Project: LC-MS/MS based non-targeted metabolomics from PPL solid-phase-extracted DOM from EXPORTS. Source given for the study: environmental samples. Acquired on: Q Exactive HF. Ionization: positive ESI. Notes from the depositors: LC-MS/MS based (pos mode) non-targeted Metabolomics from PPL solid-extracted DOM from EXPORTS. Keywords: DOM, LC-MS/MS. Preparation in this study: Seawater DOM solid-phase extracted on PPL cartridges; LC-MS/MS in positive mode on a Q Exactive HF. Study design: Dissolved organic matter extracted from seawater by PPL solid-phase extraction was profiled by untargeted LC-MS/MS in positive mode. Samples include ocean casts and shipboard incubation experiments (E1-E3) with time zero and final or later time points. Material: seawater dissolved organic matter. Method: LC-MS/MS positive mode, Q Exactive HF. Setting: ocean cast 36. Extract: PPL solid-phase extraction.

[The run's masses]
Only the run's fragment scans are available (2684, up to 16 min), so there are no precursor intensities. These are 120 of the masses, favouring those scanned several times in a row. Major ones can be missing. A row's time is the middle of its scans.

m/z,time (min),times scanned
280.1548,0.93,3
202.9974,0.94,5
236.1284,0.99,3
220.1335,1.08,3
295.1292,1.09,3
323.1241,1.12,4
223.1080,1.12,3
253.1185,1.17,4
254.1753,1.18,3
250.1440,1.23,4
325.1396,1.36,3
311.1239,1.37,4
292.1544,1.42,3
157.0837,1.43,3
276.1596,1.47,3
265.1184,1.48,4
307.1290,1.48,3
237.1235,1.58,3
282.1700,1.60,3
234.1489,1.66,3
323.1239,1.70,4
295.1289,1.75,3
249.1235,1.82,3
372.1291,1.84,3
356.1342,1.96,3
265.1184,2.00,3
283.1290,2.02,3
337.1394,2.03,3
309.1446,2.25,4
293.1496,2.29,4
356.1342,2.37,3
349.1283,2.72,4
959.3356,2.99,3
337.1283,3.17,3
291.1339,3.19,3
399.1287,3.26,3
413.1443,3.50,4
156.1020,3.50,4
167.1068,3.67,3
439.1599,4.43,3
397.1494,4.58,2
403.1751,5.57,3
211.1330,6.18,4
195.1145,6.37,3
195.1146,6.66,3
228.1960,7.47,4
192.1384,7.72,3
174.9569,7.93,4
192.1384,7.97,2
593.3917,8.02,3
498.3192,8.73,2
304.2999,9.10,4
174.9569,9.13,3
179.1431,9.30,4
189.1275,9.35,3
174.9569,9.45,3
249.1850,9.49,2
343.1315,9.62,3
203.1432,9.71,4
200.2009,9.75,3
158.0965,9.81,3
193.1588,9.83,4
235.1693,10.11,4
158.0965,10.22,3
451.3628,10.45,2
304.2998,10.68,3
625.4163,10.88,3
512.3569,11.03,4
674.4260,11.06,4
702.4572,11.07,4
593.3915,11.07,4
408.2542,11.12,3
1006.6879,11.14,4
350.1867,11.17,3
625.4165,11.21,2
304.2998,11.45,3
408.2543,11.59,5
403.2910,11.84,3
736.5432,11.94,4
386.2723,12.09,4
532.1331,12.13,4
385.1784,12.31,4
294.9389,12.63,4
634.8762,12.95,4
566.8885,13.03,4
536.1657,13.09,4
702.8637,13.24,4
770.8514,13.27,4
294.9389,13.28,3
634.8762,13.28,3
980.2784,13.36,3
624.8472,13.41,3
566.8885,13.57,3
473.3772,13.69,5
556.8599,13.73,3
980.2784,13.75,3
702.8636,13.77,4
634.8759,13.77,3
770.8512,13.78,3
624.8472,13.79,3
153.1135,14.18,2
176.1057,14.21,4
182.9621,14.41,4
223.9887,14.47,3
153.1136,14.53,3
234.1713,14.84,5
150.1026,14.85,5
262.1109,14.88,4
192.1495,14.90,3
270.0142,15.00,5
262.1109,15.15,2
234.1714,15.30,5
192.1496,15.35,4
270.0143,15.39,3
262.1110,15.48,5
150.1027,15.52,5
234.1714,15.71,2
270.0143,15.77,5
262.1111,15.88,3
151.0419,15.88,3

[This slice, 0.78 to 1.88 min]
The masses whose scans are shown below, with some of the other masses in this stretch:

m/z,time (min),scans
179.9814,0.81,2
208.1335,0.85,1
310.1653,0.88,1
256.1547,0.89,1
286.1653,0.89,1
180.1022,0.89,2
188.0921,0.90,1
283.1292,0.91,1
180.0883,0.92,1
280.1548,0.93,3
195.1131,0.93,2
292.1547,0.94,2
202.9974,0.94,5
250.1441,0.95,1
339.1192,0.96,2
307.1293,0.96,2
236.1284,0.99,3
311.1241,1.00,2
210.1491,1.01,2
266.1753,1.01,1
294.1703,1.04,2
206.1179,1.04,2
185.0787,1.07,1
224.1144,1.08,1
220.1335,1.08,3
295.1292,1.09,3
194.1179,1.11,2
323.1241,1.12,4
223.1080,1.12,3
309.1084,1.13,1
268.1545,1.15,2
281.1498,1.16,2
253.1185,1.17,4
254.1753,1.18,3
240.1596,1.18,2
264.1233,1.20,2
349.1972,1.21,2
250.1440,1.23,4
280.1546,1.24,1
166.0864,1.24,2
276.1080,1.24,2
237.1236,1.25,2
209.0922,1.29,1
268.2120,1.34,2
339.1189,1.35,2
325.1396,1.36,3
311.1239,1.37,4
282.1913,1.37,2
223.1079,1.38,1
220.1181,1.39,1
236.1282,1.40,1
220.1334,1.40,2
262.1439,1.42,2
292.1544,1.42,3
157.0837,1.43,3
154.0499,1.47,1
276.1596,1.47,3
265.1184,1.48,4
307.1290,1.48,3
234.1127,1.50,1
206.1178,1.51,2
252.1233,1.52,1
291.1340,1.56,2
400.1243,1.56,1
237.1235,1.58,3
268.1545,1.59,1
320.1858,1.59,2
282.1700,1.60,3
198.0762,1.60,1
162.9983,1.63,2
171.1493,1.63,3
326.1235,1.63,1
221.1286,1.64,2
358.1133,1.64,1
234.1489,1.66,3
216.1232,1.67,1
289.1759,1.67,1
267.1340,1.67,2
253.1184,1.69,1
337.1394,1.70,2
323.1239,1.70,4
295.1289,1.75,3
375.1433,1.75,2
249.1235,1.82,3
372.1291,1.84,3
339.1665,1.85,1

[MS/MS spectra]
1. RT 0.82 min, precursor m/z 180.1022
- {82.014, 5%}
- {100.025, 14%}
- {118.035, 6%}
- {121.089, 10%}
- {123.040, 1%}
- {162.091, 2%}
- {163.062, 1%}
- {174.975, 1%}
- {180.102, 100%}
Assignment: Ion formula C10H14NO2+; adduct and structure open. A better scan would help confirm this.

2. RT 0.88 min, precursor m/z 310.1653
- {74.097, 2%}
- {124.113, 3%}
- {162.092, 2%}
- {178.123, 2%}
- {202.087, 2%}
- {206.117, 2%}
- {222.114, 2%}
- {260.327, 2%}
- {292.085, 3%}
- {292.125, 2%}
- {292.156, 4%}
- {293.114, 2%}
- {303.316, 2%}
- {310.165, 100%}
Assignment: Best ion formula, uncertain: C16H24NO5+. A better scan would help confirm this.
Peaks:
  310.165 precursor
  292.156 C16H22NO4+ loss of H2O
  222.114 C12H16NO3+ loss of C4H8O2
  206.117 C12H16NO2+
  178.123 C11H16NO+
  162.092 C10H12NO+
  124.113 C8H14N+
  74.097 C4H12N+

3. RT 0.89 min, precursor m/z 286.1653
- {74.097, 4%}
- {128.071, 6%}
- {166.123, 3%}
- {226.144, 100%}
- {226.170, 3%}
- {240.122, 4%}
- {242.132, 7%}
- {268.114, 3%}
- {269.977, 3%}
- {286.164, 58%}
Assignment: Best ion formula, uncertain: C14H24NO5+. A better scan would help confirm this.
Peaks:
  286.164 precursor
  226.144 C12H20NO3+ loss of C2H4O2
  128.071 C6H10NO2+
  74.097 C4H12N+

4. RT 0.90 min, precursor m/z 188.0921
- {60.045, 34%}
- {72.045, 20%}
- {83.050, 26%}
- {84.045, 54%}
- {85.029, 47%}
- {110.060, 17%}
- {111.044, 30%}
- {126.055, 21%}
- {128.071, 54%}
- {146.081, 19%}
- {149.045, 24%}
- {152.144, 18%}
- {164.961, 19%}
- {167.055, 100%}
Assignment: Ion formula C8H14NO4+; adduct and structure open.
Peaks:
  146.081 C6H12NO3+ loss of C2H2O
  128.071 C6H10NO2+ loss of C2H4O2
  126.055 C6H8NO2+ loss of C2H6O2
  111.044 C6H7O2+ loss of C2H7NO2
  110.060 C6H8NO+ loss of C2H6O3
  85.029 C4H5O2+
  84.045 C4H6NO+
  83.050 C5H7O+
  72.045 C3H6NO+
  60.045 C2H6NO+

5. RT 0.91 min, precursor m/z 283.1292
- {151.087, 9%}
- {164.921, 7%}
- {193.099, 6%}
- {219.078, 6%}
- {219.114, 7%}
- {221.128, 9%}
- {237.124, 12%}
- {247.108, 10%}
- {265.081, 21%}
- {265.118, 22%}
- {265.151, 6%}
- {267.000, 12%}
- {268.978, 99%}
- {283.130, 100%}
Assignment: Best ion formula, uncertain: C13H19N2O5+. This ion alone may not settle the call.

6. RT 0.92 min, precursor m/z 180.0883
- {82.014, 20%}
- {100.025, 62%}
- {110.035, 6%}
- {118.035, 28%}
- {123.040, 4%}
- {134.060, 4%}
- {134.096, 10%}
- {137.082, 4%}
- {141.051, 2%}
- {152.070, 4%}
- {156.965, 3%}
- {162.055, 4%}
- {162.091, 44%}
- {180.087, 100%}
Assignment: Best ion formula, uncertain: C7H10N5O+. This spectrum alone may not be enough to confirm it.
Candidates for C7H9N5O [M+H]+, with the chance of each:
  CN(C)c1nc2nc[nH]c2c(=O)[nH]1 0.26
  other 0.74
Peaks:
  180.087 precursor
  137.082 C6H9N4+ loss of HNCO
  110.035 C4H4N3O+ loss of C3H6N2

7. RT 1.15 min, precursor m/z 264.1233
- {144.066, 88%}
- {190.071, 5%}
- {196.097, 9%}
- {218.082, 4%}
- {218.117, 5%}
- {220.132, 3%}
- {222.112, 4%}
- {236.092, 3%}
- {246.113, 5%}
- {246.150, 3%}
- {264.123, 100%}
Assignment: Likely formula C14H17NO4 ([M+H]+, ion C14H18NO4+).
Candidates for C14H17NO4 [M+H]+, with the chance of each:
  2-morpholin-4-yl-4-oxo-4-phenylbutanoic acid, O=C(CC(C(=O)O)N1CCOCC1)c1ccccc1 0.31
  other 0.69
Peaks:
  264.123 precursor
  246.113 C14H16NO3+ loss of H2O
  222.112 C12H16NO3+ loss of C2H2O
  218.082 C12H12NO3+ loss of C2H6O
  196.097 C10H14NO3+ loss of C4H4O
  144.066 C6H10NO3+

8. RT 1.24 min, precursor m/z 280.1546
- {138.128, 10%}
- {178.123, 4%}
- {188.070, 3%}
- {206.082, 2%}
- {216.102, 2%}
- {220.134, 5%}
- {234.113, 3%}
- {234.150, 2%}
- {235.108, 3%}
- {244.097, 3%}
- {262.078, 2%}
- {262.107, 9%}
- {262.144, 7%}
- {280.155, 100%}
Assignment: Ion formula C15H22NO4+; adduct and structure open.
Peaks:
  280.155 precursor
  262.144 C15H20NO3+ loss of H2O
  234.150 C14H20NO2+ loss of CH2O2
  234.113 C13H16NO3+ loss of C2H6O
  220.134 C13H18NO2+ loss of C2H4O2
  216.102 C13H14NO2+
  206.082 C11H12NO3+ loss of C4H10O
  178.123 C11H16NO+
  138.128 C9H16N+

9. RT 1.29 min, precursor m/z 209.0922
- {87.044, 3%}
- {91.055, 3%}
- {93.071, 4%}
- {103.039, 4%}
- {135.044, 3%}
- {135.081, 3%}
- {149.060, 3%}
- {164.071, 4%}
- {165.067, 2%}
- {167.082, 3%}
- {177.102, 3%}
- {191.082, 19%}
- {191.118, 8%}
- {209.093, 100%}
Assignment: Ion formula C10H13N2O3+; adduct and structure open.
Candidates for C10H12N2O3 [M+H]+, with the chance of each:
  Allobarbital, C=CCC1(CC=C)C(=O)NC(=O)NC1=O 0.36
  other 0.64
Peaks:
  209.093 precursor
  191.082 C10H11N2O2+ loss of H2O
  167.082 C8H11N2O2+ loss of C2H2O
  165.067 C8H9N2O2+ loss of C2H4O
  164.071 C9H10NO2+ loss of CH3NO
  149.060 C9H9O2+ loss of CH4N2O
  135.081 C9H11O+ loss of CH2N2O2
  135.044 C8H7O2+ loss of C2H6N2O
  103.039 C4H7O3+
  93.071 C7H9+
  91.055 C7H7+
  87.044 C4H7O2+

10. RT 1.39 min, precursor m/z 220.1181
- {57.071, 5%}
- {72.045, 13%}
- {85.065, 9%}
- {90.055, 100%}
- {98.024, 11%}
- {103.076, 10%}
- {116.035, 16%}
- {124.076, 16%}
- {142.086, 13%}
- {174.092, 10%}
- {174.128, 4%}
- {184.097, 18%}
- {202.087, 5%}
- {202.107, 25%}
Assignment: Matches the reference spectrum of pantothenic acid. Formula C9H17NO5, ion [M+H]+, structure C(=O)(NCCC(=O)O)C(O)C(C)(C)CO.
Peaks:
  184.097 C9H14NO3+ loss of 2 H2O
  142.086 C7H12NO2+ loss of C2H6O3
  124.076 C7H10NO+
  116.035 C4H6NO3+
  103.076 C5H11O2+
  98.024 C4H4NO2+
  90.055 C3H8NO2+
  85.065 C5H9O+
  72.045 C3H6NO+
  57.071 C4H9+

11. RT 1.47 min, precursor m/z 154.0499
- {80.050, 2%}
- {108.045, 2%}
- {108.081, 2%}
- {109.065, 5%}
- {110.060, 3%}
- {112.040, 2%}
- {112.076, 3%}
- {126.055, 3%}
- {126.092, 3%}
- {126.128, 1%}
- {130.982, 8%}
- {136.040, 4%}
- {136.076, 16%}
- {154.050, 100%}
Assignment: Likely formula C7H7NO3 ([M+H]+, ion C7H8NO3+).

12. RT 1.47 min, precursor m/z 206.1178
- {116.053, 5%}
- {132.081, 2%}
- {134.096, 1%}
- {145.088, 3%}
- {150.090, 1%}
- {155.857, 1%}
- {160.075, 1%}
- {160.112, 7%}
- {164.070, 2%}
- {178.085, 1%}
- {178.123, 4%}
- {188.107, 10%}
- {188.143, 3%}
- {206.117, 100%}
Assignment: Ion formula C12H16NO2+; adduct and structure open.
Peaks:
  206.117 precursor
  188.107 C12H14NO+ loss of H2O
  178.123 C11H16NO+ loss of CO
  164.070 C9H10NO2+ loss of C3H6
  160.112 C11H14N+ loss of CH2O2
  145.088 C10H11N+•
  132.081 C9H10N+ loss of C3H6O2

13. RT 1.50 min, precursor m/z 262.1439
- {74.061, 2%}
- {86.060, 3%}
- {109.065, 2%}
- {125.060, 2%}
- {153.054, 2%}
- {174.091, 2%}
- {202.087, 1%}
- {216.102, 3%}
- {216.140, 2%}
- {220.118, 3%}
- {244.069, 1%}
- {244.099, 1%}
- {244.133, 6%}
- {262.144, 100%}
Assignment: Likely formula C15H19NO3 ([M+H]+, ion C15H20NO3+).
Candidates for C15H19NO3 [M+H]+, with the chance of each:
  CCN(CC)c1ccc2c(C)c(CO)c(=O)oc2c1 0.18
  other 0.82
Peaks:
  262.144 precursor
  244.133 C15H18NO2+ loss of H2O
  216.140 C14H18NO+ loss of CH2O2
  216.102 C13H14NO2+ loss of C2H6O
  202.087 C12H12NO2+ loss of C3H8O
  174.091 C11H12NO+ loss of C4H8O2
  125.060 C7H9O2+
  109.065 C7H9O+
  86.060 C4H8NO+
  74.061 C3H8NO+

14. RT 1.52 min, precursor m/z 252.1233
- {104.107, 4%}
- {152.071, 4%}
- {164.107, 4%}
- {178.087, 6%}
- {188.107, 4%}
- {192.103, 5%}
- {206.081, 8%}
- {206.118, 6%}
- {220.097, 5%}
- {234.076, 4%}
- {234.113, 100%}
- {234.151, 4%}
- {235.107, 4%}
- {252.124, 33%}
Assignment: Likely formula C13H17NO4 ([M+H]+, ion C13H18NO4+).
Peaks:
  252.124 precursor
  234.113 C13H16NO3+ loss of H2O
  220.097 C12H14NO3+ loss of CH4O
  206.118 C12H16NO2+ loss of CH2O2
  206.081 C11H12NO3+ loss of C2H6O
  192.103 C11H14NO2+ loss of C2H4O2
  178.087 C10H12NO2+ loss of C3H6O2
  152.071 C8H10NO2+
  104.107 C5H14NO+

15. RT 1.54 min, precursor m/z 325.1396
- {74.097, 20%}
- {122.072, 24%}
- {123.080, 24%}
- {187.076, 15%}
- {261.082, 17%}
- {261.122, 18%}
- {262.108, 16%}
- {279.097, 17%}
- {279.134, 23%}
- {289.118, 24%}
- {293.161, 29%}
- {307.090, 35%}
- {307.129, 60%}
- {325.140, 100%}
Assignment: Ion formula C15H21N2O6+; adduct and structure open.
Peaks:
  325.140 precursor
  307.129 C15H19N2O5+ loss of H2O
  262.108 C14H16NO4+ loss of CH5NO2
  187.076 C12H11O2+
  74.097 C4H12N+

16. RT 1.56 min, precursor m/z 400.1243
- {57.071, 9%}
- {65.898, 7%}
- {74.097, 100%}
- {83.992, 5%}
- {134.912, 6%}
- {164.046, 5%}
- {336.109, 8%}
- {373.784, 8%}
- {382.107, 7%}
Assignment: Ranked ion formulas (unconfirmed): C17H22NO10+ 0.55; C14H24N3NaO7P+ 0.45. If C17H22NO10+: fragments: 336.109 C16H18NO7+, 57.071 C4H9+. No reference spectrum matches.

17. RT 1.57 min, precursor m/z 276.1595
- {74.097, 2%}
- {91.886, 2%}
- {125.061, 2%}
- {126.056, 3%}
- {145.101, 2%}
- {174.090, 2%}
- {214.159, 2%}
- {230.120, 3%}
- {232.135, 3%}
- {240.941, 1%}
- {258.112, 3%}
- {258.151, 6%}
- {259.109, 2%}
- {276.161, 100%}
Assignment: Best ion formula, uncertain: C16H22NO3+.

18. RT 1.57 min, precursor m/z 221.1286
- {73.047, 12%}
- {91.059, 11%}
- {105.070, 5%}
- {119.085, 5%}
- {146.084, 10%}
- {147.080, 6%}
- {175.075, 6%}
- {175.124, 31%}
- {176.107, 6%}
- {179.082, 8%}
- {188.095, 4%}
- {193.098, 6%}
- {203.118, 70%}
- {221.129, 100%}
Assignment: Likely formula C12H16N2O2 ([M+H]+, ion C12H17N2O2+).
Peaks:
  221.129 precursor
  203.118 C12H15N2O+ loss of H2O
  193.098 C10H13N2O2+ loss of C2H4
  179.082 C9H11N2O2+ loss of C3H6
  176.107 C11H14NO+ loss of CH3NO
  175.124 C11H15N2+ loss of CH2O2
  175.075 C11H11O2+ loss of CH6N2
  147.080 C10H11O+ loss of C2H6N2O
  146.084 C9H10N2+•
  119.085 C9H11+
  105.070 C8H9+

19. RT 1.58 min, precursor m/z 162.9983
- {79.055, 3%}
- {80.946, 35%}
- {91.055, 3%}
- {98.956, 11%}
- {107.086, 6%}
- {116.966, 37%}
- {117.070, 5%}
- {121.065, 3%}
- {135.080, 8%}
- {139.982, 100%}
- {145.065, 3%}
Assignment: Likely inorganic or metal-containing ion. A better scan would help confirm this.

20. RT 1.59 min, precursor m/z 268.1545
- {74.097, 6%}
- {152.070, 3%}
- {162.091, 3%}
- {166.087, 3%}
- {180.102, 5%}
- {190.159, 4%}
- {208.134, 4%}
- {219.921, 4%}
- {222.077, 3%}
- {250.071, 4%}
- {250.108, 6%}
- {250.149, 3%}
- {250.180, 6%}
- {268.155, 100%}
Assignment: Likely formula C14H21NO4 ([M+H]+, ion C14H22NO4+).
Peaks:
  268.155 precursor
  208.134 C12H18NO2+ loss of C2H4O2
  180.102 C10H14NO2+ loss of C4H8O2
  166.087 C9H12NO2+
  152.070 C8H10NO2+
  74.097 C4H12N+

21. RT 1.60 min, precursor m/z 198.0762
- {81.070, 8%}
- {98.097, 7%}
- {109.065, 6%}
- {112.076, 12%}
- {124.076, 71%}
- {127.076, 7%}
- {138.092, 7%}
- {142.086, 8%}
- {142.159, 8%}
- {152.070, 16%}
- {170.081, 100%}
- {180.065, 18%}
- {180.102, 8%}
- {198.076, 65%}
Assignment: Ion formula C9H12NO4+; adduct and structure open.
Peaks:
  198.076 precursor
  180.065 C9H10NO3+ loss of H2O
  170.081 C8H12NO3+ loss of CO
  152.070 C8H10NO2+ loss of CH2O2
  142.086 C7H12NO2+ loss of C2O2
  127.076 C7H11O2+ loss of C2HNO2
  124.076 C7H10NO+ loss of C2H2O3
  112.076 C6H10NO+ loss of C3H2O3
  109.065 C7H9O+ loss of C2H3NO3
  98.097 C6H12N+ loss of C3O4
  81.070 C6H9+

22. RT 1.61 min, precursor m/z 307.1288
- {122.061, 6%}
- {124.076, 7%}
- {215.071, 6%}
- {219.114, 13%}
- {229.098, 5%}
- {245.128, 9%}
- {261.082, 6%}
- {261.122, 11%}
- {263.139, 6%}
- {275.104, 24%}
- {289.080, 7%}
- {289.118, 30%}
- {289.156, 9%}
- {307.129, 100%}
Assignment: Best ion formula, uncertain: C15H19N2O5+.
Peaks:
  307.129 precursor
  275.104 C14H15N2O4+ loss of CH4O
  245.128 C14H17N2O2+ loss of CH2O3
  229.098 C13H13N2O2+ loss of C2H6O3
  219.114 C12H15N2O2+ loss of C3H4O3
  215.071 C13H11O3+ loss of C2H8N2O2
  124.076 C7H10NO+
  122.061 C7H8NO+

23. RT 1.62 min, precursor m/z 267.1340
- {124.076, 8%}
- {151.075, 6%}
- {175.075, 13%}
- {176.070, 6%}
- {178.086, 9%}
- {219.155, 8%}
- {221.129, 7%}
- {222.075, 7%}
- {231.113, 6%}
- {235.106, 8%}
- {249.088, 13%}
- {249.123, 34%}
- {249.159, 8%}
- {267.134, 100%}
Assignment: Likely formula C13H18N2O4 ([M+H]+, ion C13H19N2O4+). A better scan would help confirm this.
Candidates for C13H18N2O4 [M+H]+, with the chance of each:
  COc1cc(OC)nc(C2CCCCC2C(=O)O)n1 0.16
  other 0.84
Peaks:
  267.134 precursor
  249.123 C13H17N2O3+ loss of H2O
  231.113 C13H15N2O2+ loss of 2 H2O
  221.129 C12H17N2O2+ loss of CH2O2
  178.086 C10H12NO2+ loss of C3H7NO2
  175.075 C11H11O2+ loss of C2H8N2O2
  124.076 C7H10NO+

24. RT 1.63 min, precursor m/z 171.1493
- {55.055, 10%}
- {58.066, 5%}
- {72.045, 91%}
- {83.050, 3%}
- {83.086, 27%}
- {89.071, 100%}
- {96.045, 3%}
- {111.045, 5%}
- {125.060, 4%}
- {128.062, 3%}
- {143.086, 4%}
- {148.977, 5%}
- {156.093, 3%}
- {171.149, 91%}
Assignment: Likely formula C9H18N2O ([M+H]+, ion C9H19N2O+).
Candidates for C9H18N2O [M+H]+, with the chance of each:
  3-Cyclohexyl-1,1-dimethylurea, CN(C)C(=O)NC1CCCCC1 0.14
  other 0.86
Peaks:
  171.149 precursor
  89.071 C3H9N2O+ loss of C6H10
  83.086 C6H11+ loss of C3H8N2O
  72.045 C3H6NO+ loss of C6H13N
  58.066 C3H8N+
  55.055 C4H7+

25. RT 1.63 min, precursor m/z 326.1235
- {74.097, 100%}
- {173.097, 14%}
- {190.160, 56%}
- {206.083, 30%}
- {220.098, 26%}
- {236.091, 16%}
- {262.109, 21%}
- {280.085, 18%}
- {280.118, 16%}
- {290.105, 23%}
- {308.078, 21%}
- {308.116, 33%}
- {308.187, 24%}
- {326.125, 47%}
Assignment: Likely formula C15H19NO7 ([M+H]+, ion C15H20NO7+).
Peaks:
  326.125 precursor
  262.109 C14H16NO4+ loss of CH2O2 + H2O
  220.098 C12H14NO3+
  206.083 C11H12NO3+
  173.097 C12H13O+
  74.097 C4H12N+

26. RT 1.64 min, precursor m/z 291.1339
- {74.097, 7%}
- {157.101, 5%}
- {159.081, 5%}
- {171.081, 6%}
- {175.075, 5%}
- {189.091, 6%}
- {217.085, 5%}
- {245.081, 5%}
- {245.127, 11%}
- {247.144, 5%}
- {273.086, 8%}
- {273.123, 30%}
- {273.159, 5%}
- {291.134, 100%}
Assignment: Best ion formula, uncertain: C15H19N2O4+. A better scan would help confirm this.
Peaks:
  291.134 precursor
  247.144 C14H19N2O2+ loss of CO2
  245.081 C14H13O4+ loss of CH6N2
  189.091 C12H13O2+
  171.081 C12H11O+
  159.081 C11H11O+
  157.101 C12H13+
  74.097 C4H12N+

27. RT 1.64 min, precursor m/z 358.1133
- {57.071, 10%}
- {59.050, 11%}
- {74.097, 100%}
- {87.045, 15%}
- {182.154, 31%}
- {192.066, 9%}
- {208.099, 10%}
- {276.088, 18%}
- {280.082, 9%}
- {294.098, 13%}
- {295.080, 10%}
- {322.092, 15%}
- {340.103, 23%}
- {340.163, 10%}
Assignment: Likely formula C15H19NO9 ([M+H]+, ion C15H20NO9+). A better scan would help confirm this.
Peaks:
  294.098 C14H16NO6+ loss of CH2O2 + H2O
  280.082 C13H14NO6+ loss of C2H6O3
  276.088 C14H14NO5+
  192.066 C10H10NO3+
  87.045 C4H7O2+
  74.097 C4H12N+
  59.050 C3H7O+
  57.071 C4H9+

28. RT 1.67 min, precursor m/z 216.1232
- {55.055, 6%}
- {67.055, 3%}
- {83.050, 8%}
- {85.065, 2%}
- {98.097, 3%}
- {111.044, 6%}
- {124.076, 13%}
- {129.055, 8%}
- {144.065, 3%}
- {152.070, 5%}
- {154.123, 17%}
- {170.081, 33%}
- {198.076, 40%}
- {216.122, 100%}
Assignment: Neutral losses: C2H6O to 170.081. Low-mass fragments fit 154.123 C9H16NO+, 129.055 C6H9O3+, 124.076 C7H10NO+, 98.097 C6H12N+, 85.065 C5H9O+, 83.050 C5H7O+, 67.055 C5H7+, 55.055 C4H7+. No formula scored well. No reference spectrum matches.

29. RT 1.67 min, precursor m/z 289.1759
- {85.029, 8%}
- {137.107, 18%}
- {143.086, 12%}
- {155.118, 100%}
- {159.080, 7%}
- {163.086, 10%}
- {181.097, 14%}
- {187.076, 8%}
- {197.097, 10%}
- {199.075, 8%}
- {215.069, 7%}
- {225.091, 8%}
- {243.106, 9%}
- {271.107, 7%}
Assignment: Ranked ion formulas (unconfirmed): C13H25N2O5+ 0.84. The first would be C13H24N2O5 as [M+H]+. If C13H25N2O5+: fragments: 155.118 C8H15N2O+, 143.086 C11H11+, 137.107 C8H13N2+, 85.029 C4H5O2+. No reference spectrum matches.

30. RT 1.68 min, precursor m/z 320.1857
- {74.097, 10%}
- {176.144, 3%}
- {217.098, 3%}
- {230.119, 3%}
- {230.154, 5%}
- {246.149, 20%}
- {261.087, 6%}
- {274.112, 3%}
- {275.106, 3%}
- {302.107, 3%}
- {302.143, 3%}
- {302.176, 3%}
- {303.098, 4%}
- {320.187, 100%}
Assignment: Ion formula C18H26NO4+; adduct and structure open.

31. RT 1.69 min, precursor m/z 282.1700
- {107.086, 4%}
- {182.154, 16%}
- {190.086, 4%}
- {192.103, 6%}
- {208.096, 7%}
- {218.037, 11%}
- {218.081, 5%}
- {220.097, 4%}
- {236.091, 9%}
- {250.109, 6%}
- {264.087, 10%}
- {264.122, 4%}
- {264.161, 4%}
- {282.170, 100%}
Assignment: Best ion formula, uncertain: C15H24NO4+.

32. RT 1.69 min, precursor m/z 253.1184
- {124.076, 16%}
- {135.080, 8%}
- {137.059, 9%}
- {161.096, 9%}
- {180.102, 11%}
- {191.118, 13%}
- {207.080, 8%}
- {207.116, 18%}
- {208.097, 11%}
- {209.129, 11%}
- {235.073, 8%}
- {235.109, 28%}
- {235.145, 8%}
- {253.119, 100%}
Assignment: Ion formula C12H17N2O4+; adduct and structure open.
Candidates for C12H16N2O4 [M+H]+, with the chance of each:
  CN1C(=O)NC(=O)C(C)(C2=CC(O)CCC2)C1=O 0.07
  3-Hydroxyhexobarbital, CN1C(=O)N(O)C(=O)C(C)(C2=CCCCC2)C1=O 0.06
  other 0.87
Peaks:
  253.119 precursor
  235.109 C12H15N2O3+ loss of H2O
  209.129 C11H17N2O2+ loss of CO2
  208.097 C11H14NO3+ loss of CH3NO
  191.118 C11H15N2O+ loss of CH2O3
  180.102 C10H14NO2+ loss of C2H3NO2
  161.096 C11H13O+ loss of CH4N2O3
  135.080 C9H11O+
  124.076 C7H10NO+

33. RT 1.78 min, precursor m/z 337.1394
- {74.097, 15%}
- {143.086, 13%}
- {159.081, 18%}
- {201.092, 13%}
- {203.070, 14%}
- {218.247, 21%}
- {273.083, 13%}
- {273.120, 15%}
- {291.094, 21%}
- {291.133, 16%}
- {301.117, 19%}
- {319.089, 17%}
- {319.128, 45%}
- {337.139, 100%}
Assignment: Best ion formula, uncertain: C16H21N2O6+.
Peaks:
  337.139 precursor
  203.070 C12H11O3+
  201.092 C13H13O2+
  159.081 C11H11O+
  143.086 C11H11+
  74.097 C4H12N+

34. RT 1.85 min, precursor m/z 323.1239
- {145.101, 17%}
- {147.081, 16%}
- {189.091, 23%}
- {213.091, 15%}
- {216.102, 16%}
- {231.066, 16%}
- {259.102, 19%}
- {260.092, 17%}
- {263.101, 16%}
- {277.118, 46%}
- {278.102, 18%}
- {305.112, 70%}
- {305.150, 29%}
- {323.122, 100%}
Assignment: Neutral losses: CH3NO to 278.102. No formula scored well. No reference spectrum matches.

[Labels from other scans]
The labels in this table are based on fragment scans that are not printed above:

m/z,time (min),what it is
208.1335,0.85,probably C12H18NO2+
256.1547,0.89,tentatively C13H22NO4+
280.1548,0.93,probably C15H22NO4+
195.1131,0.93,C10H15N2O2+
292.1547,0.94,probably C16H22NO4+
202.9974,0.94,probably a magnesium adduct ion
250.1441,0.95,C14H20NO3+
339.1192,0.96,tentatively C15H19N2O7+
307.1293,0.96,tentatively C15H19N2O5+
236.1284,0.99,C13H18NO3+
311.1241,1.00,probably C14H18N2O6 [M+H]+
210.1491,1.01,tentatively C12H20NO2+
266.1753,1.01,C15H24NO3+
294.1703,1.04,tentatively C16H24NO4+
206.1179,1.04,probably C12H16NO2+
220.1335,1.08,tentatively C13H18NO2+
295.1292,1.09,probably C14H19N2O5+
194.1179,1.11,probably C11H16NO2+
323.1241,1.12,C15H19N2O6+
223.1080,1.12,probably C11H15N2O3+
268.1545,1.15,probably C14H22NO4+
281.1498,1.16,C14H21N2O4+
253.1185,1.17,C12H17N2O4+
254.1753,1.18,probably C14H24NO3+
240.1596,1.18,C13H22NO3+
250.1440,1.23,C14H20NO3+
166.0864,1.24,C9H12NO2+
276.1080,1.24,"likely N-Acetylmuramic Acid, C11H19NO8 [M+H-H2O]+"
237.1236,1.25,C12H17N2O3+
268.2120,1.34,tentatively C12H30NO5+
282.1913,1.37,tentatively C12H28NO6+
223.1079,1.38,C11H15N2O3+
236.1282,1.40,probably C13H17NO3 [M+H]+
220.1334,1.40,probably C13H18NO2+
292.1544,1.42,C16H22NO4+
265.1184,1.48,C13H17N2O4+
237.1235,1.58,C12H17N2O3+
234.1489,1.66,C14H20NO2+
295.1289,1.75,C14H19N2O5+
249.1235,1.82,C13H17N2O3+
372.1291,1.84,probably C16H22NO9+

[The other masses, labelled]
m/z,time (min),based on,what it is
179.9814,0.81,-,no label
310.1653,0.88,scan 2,tentatively C16H24NO5+
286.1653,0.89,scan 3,tentatively C14H24NO5+
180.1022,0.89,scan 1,probably C10H14NO2+
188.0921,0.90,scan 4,C8H14NO4+
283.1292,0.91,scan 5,tentatively C13H19N2O5+
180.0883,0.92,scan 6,tentatively C7H10N5O+
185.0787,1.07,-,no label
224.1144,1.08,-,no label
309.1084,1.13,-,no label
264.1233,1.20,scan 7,probably C14H17NO4 [M+H]+
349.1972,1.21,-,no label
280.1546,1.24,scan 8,C15H22NO4+
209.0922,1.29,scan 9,C10H13N2O3+
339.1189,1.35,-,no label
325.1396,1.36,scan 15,C15H21N2O6+
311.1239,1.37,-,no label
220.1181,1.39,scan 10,"putatively pantothenic acid, C9H17NO5 [M+H]+"
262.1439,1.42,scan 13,probably C15H19NO3 [M+H]+
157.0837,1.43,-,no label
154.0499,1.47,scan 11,probably C7H7NO3 [M+H]+
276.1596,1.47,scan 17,tentatively C16H22NO3+
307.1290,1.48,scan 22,tentatively C15H19N2O5+
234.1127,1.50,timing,probably [M+H-H2O]+ of the molecule that gives 252.1233 (C13H17NO4)
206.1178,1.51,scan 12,C12H16NO2+
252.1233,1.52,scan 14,probably C13H17NO4 [M+H]+
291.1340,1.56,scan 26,tentatively C15H19N2O4+
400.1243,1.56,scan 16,no label
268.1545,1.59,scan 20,probably C14H21NO4 [M+H]+
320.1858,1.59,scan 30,probably C18H26NO4+
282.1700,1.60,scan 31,tentatively C15H24NO4+
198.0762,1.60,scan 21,C9H12NO4+
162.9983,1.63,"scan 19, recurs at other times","probably an inorganic or metal-containing ion (perhaps background, or a peak's tail)"
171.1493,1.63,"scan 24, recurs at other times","probably C9H18N2O [M+H]+ (perhaps background, or a peak's tail)"
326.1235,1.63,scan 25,probably C15H19NO7 [M+H]+
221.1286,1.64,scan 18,probably C12H16N2O2 [M+H]+
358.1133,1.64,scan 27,probably C15H19NO9 [M+H]+
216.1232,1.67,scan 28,no label
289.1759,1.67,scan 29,no label
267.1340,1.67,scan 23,probably C13H18N2O4 [M+H]+
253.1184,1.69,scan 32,C12H17N2O4+
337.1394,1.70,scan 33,tentatively C16H21N2O6+
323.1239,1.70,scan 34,no label
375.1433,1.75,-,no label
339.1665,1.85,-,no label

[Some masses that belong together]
- At 1.52 min, 2 masses probably come from one molecule, C13H17NO4: 252.1233 [M+H]+ and 234.1127 [M+H-H2O]+.